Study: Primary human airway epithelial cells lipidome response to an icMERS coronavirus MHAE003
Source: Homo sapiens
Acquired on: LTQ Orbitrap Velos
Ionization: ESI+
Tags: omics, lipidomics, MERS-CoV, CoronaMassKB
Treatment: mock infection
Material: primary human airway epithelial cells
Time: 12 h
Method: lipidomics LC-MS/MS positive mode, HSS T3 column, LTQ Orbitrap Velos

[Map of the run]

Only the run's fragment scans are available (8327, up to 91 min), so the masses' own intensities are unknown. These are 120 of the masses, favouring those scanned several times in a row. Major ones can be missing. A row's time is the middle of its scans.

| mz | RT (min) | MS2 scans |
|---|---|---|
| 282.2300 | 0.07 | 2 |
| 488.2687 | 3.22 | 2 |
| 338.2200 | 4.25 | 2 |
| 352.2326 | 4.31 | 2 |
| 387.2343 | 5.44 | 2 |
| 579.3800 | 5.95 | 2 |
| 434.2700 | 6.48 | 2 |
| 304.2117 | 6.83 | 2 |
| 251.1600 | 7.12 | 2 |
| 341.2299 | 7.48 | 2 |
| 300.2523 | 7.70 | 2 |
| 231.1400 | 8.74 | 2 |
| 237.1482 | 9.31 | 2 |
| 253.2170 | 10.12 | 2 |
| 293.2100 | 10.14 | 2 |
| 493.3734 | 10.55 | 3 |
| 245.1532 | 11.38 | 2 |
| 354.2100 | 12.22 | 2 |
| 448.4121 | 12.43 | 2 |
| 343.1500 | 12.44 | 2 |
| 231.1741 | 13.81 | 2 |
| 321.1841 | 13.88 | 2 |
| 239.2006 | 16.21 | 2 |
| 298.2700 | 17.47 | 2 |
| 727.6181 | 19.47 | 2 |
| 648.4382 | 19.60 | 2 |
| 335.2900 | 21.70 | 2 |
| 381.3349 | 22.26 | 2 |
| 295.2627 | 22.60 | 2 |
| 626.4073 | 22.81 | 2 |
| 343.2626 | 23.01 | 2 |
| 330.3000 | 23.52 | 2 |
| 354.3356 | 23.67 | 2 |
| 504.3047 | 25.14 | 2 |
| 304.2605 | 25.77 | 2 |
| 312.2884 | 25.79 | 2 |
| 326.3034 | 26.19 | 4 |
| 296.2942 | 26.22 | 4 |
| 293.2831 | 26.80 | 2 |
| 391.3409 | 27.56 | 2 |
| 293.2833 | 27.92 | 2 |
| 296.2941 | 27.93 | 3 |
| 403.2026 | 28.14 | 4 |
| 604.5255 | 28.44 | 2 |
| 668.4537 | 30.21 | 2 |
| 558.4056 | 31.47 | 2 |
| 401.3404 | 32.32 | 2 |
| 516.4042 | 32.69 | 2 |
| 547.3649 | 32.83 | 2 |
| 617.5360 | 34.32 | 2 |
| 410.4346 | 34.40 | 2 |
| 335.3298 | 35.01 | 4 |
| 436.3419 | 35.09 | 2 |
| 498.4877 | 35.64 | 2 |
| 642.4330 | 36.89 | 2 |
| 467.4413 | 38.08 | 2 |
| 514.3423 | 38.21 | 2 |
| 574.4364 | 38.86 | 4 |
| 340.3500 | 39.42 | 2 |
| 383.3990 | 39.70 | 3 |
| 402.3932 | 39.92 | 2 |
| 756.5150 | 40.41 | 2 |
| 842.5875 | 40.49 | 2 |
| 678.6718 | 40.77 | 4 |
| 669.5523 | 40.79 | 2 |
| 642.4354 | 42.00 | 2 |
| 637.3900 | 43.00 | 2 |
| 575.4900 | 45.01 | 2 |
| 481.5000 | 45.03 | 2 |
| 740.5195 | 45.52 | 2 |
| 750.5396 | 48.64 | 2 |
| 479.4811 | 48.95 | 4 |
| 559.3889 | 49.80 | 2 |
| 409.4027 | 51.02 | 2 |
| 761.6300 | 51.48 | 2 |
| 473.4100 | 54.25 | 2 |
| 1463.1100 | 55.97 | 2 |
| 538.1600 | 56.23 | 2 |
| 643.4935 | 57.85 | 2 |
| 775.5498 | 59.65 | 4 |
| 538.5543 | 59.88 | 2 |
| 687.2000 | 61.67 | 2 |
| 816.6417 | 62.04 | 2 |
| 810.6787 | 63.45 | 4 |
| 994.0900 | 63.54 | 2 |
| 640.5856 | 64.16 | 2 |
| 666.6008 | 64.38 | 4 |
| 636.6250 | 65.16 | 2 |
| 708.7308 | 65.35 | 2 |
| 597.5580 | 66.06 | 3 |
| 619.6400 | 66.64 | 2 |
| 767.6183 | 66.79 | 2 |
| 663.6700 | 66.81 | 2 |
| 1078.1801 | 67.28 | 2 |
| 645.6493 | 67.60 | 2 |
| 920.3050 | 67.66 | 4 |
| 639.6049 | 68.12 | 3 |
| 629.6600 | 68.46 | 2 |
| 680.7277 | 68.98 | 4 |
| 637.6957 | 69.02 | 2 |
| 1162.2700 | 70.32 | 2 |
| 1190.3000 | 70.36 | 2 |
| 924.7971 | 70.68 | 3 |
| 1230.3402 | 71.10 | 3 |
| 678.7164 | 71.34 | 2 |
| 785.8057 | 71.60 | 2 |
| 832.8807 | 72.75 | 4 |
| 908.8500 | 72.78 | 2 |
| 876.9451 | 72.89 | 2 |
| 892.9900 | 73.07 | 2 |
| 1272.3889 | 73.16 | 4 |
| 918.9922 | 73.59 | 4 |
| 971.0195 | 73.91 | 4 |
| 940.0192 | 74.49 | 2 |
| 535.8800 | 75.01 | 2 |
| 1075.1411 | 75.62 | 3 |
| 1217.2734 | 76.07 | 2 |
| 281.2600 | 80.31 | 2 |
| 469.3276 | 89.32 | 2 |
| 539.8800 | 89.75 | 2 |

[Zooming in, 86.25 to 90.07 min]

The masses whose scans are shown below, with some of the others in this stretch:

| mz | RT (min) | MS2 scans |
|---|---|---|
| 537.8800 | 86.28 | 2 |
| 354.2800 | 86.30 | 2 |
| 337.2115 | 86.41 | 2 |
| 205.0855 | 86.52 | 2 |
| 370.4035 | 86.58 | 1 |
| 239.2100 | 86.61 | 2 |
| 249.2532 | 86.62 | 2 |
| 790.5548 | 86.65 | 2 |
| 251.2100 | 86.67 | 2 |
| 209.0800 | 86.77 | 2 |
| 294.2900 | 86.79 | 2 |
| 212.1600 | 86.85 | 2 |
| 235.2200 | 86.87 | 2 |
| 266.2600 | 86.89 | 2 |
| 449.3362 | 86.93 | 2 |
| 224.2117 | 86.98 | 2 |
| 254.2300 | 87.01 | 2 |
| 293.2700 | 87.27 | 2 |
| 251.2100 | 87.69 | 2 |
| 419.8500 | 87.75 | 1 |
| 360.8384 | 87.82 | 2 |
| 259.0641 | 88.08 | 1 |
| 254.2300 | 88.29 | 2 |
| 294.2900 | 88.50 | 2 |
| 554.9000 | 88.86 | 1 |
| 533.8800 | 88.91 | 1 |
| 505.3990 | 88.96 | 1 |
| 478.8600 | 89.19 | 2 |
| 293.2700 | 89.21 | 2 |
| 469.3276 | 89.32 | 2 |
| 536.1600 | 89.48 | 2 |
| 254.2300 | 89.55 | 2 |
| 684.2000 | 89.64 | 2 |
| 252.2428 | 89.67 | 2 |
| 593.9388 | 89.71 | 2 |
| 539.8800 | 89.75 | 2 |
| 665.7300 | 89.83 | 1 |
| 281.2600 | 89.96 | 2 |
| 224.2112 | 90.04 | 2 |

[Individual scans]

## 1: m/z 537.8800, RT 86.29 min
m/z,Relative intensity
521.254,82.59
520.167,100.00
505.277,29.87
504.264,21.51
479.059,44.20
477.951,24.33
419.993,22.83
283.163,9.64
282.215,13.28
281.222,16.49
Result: Reads as inorganic or metal-containing ion. A better scan would help confirm this. (p = 0.78)

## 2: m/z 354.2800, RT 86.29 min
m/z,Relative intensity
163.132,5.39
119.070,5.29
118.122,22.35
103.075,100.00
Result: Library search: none. No formula scored well. Small ions: 163.132 C8H19O3+, 119.070 C5H11O3+, 118.122 C6H16NO+.

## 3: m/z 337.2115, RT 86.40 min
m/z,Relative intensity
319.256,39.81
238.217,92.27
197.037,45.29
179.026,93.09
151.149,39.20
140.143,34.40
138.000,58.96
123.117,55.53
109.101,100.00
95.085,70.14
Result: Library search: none. No formula scored well. Small ions: 140.143 C9H18N+, 123.117 C9H15+, 109.101 C8H13+, 95.085 C7H11+.

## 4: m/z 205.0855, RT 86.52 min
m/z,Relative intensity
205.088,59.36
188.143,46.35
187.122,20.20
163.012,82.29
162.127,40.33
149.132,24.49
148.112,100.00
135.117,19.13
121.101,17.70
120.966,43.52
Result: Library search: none. No formula scored well.

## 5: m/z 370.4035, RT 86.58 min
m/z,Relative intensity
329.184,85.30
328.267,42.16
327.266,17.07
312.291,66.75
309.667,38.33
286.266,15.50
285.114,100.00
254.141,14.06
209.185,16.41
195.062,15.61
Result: Tentative composition C24H52NO+. A better scan would help confirm this. Much of the strong signal is not assigned to this ion.

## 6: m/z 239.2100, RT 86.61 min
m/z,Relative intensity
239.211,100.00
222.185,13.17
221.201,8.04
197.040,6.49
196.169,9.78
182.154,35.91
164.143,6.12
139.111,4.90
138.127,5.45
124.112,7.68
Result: Likely formula C14H26N2O ([M+H]+, ion C14H27N2O+). (p = 0.70).
Assigned peaks: 124.112 C8H14N+; 138.127 C9H16N+; 139.111 C9H15O+; 164.143 C11H18N+; 182.154 C11H20NO+; 196.169 C12H22NO+; 221.201 C14H25N2+; 222.185 C14H24NO+; 239.211 precursor

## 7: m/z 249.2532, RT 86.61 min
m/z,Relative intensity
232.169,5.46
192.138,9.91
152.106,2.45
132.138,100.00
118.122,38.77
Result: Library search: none. No formula scored well. Small ions: 132.138 C7H18NO+, 118.122 C6H16NO+.

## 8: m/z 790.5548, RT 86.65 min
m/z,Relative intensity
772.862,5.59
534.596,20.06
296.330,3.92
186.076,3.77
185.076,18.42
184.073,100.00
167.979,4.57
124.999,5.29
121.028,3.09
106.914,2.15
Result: Likely formula C42H80NO10P ([M+H]+, ion C42H81NO10P+). (p = 0.90). Likely class: Glycerophospholipids.
Assigned peaks: 124.999 C2H6O4P+; 184.073 C5H15NO4P+; 534.596 C37H76N+

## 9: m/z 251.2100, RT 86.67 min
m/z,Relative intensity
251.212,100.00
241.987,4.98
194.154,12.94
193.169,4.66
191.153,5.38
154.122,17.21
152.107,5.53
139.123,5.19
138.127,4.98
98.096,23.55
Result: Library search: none. Ranked ion formulas (unconfirmed): C15H27N2O+ 0.77. The first would be C15H26N2O as [M+H]+. If C15H27N2O+: assigned ions: 194.154 C12H20NO+, 193.169 C12H21N2+, 191.153 C12H19N2+, 154.122 C9H16NO+, 152.107 C9H14NO+, 139.123 C8H15N2+, 138.127 C9H16N+, 98.096 C6H12N+.

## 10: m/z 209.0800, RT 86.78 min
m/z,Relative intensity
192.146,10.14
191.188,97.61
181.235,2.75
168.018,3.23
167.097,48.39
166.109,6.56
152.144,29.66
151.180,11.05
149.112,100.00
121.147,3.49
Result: Tentative composition C11H13O4+. A better scan would help confirm this. Much of the strong signal is not assigned to this ion.

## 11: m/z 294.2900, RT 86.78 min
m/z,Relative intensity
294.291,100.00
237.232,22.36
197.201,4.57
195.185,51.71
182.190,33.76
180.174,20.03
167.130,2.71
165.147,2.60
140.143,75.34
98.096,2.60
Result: Likely formula C18H35N3 ([M+H]+, ion C18H36N3+). (p = 0.87).
Assigned peaks: 140.143 C9H18N+; 180.174 C12H22N+; 182.190 C12H24N+; 195.185 C12H23N2+; 197.201 C12H25N2+; 237.232 C15H29N2+; 294.291 precursor

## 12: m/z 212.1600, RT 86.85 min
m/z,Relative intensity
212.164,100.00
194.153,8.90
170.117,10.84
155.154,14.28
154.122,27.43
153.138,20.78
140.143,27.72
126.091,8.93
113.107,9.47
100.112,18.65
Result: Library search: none. No formula scored well. Small ions: 100.112 C6H14N+.

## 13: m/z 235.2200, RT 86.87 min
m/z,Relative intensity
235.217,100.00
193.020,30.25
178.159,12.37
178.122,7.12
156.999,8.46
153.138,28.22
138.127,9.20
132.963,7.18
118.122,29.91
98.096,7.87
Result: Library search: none. No formula scored well.

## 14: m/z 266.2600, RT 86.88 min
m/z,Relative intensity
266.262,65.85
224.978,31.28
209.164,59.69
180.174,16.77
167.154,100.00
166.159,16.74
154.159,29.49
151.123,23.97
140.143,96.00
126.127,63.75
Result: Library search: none. No formula scored well. Small ions: 167.154 C10H19N2+, 166.159 C11H20N+, 154.159 C10H20N+, 151.123 C9H15N2+, 140.143 C9H18N+, 126.127 C8H16N+.

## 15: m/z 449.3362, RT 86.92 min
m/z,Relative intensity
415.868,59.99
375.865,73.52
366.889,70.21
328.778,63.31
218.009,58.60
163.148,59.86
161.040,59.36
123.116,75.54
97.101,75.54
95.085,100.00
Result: Tentative composition C26H45N2O4+.

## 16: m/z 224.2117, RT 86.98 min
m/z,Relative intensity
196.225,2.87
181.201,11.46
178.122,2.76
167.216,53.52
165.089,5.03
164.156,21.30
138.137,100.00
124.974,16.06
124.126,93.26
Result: The ion is C13H26N3+. A better scan would help confirm this. Much of the strong signal is not assigned to this ion.

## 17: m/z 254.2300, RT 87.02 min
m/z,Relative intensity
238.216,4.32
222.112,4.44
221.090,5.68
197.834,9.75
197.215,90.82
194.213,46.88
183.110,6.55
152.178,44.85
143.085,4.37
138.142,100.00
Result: Tentative composition C15H29N2O+. The selected precursor is its M+1 isotope peak.

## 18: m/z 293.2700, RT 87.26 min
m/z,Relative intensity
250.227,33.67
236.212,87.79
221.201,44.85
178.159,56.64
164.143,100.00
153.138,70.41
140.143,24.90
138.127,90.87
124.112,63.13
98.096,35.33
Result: Likely formula C17H32N4 ([M+H]+, ion C17H33N4+). (p = 0.94).
Assigned peaks: 98.096 C6H12N+; 124.112 C8H14N+; 138.127 C9H16N+; 140.143 C9H18N+; 153.138 C9H17N2+; 164.143 C11H18N+; 178.159 C12H20N+; 221.201 C14H25N2+; 236.212 C14H26N3+; 250.227 C15H28N3+

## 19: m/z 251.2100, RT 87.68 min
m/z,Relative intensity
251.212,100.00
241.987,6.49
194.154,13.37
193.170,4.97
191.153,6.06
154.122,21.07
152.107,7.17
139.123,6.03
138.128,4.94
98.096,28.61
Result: Level 4: C15H26N2O | [M+H]+.
Assigned peaks: 98.096 C6H12N+; 138.128 C9H16N+; 139.123 C8H15N2+; 152.107 C9H14NO+; 154.122 C9H16NO+; 191.153 C12H19N2+; 193.170 C12H21N2+; 194.154 C12H20NO+; 251.212 precursor

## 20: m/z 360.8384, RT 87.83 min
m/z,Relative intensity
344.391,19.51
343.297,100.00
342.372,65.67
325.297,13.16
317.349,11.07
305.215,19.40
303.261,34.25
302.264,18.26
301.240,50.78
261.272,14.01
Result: Reads as inorganic or metal-containing ion. A better scan would help confirm this. (p = 0.78)

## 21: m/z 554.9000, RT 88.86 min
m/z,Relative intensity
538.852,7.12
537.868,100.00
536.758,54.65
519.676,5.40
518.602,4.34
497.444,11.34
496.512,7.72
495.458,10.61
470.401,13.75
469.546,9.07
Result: Reads as inorganic or metal-containing ion. (p = 0.65)

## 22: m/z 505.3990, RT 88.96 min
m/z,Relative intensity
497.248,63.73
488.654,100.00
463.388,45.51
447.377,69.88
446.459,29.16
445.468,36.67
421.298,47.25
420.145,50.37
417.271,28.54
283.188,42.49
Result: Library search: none. No formula scored well. Mass differences fit C2H2O to 463.388.

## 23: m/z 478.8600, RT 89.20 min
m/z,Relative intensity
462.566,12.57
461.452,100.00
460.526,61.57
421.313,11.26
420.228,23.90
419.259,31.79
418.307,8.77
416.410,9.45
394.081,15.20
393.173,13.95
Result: Reads as inorganic or metal-containing ion. A better scan would help confirm this. (p = 0.78)

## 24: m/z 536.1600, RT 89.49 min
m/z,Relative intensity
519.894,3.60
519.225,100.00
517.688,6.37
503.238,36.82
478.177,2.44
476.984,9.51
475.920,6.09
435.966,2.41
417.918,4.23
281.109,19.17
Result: Reads as siloxane background ion. A better scan would help confirm this. (p = 0.93)

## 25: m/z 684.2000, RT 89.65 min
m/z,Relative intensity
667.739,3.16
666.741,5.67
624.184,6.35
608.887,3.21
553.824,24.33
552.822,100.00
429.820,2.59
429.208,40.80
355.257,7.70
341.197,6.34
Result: Reads as siloxane background ion. A better scan would help confirm this. (p = 0.93)

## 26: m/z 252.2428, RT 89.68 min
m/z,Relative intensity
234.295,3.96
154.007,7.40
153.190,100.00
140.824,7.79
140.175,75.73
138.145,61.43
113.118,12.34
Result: The ion is C15H30N3+. A better scan would help confirm this. Much of the strong signal is not assigned to this ion.

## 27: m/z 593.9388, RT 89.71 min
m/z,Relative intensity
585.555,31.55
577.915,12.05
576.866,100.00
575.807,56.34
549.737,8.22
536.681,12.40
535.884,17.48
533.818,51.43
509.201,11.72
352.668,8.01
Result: Reads as inorganic or metal-containing ion. (p = 0.65)

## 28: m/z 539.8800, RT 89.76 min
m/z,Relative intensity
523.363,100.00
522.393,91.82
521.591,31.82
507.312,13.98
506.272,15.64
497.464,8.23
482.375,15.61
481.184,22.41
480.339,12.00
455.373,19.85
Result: Reads as inorganic or metal-containing ion. A better scan would help confirm this. (p = 0.78)

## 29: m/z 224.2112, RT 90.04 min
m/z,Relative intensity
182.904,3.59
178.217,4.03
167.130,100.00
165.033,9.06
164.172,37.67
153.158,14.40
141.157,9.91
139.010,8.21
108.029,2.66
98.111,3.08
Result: The ion is C13H26N3+. A better scan would help confirm this. Much of the strong signal is not assigned to this ion.

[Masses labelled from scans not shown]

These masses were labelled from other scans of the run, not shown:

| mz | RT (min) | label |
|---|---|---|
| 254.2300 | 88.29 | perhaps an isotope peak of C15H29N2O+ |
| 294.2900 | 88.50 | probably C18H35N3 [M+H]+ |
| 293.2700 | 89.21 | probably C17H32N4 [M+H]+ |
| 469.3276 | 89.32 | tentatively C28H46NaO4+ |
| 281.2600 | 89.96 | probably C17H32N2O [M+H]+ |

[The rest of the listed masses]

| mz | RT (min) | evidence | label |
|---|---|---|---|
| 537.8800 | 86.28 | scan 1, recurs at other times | probably an inorganic or metal-containing ion (perhaps background, or a peak's tail) |
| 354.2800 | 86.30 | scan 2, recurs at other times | unknown (perhaps background, or a peak's tail) |
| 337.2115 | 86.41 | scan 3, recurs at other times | unknown (perhaps background, or a peak's tail) |
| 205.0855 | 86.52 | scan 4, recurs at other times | unknown (perhaps background, or a peak's tail) |
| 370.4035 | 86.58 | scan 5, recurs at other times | tentatively C24H52NO+ (the spectrum may be mixed) (perhaps background, or a peak's tail) |
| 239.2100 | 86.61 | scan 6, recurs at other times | probably C14H26N2O [M+H]+ (perhaps background, or a peak's tail) |
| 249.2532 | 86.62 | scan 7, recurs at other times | unknown (perhaps background, or a peak's tail) |
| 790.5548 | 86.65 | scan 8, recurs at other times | probably C42H80NO10P [M+H]+ (perhaps background, or a peak's tail) |
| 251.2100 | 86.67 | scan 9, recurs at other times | unknown (perhaps background, or a peak's tail) |
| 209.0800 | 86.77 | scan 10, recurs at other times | tentatively C11H13O4+ (the spectrum may be mixed) (perhaps background, or a peak's tail) |
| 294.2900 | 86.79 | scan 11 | probably C18H35N3 [M+H]+ |
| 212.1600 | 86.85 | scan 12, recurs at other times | unknown (perhaps background, or a peak's tail) |
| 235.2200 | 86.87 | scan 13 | unknown |
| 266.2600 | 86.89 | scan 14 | unknown |
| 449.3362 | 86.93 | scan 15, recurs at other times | tentatively C26H45N2O4+ (perhaps background, or a peak's tail) |
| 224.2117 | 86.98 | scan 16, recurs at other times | probably C13H26N3+ (the spectrum may be mixed) (perhaps background, or a peak's tail) |
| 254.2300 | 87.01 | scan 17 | perhaps an isotope peak of C15H29N2O+ |
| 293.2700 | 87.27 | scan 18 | probably C17H32N4 [M+H]+ |
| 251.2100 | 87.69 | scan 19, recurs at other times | probably C15H26N2O [M+H]+ (perhaps background, or a peak's tail) |
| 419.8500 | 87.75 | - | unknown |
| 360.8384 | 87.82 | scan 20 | probably an inorganic or metal-containing ion |
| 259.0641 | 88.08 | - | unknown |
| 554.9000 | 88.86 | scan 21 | probably an inorganic or metal-containing ion |
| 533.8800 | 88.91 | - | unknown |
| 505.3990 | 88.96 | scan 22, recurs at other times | unknown (perhaps background, or a peak's tail) |
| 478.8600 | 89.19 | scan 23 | probably an inorganic or metal-containing ion |
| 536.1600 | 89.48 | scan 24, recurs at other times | probably a siloxane background ion (perhaps background, or a peak's tail) |
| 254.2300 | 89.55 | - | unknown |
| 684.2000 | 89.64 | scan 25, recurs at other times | probably a siloxane background ion (perhaps background, or a peak's tail) |
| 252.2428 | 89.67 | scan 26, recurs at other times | probably C15H30N3+ (the spectrum may be mixed) (perhaps background, or a peak's tail) |
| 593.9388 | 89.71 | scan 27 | probably an inorganic or metal-containing ion |
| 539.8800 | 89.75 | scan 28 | probably an inorganic or metal-containing ion |
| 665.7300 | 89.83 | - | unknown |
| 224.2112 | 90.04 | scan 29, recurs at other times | probably C13H26N3+ (the spectrum may be mixed) (perhaps background, or a peak's tail) |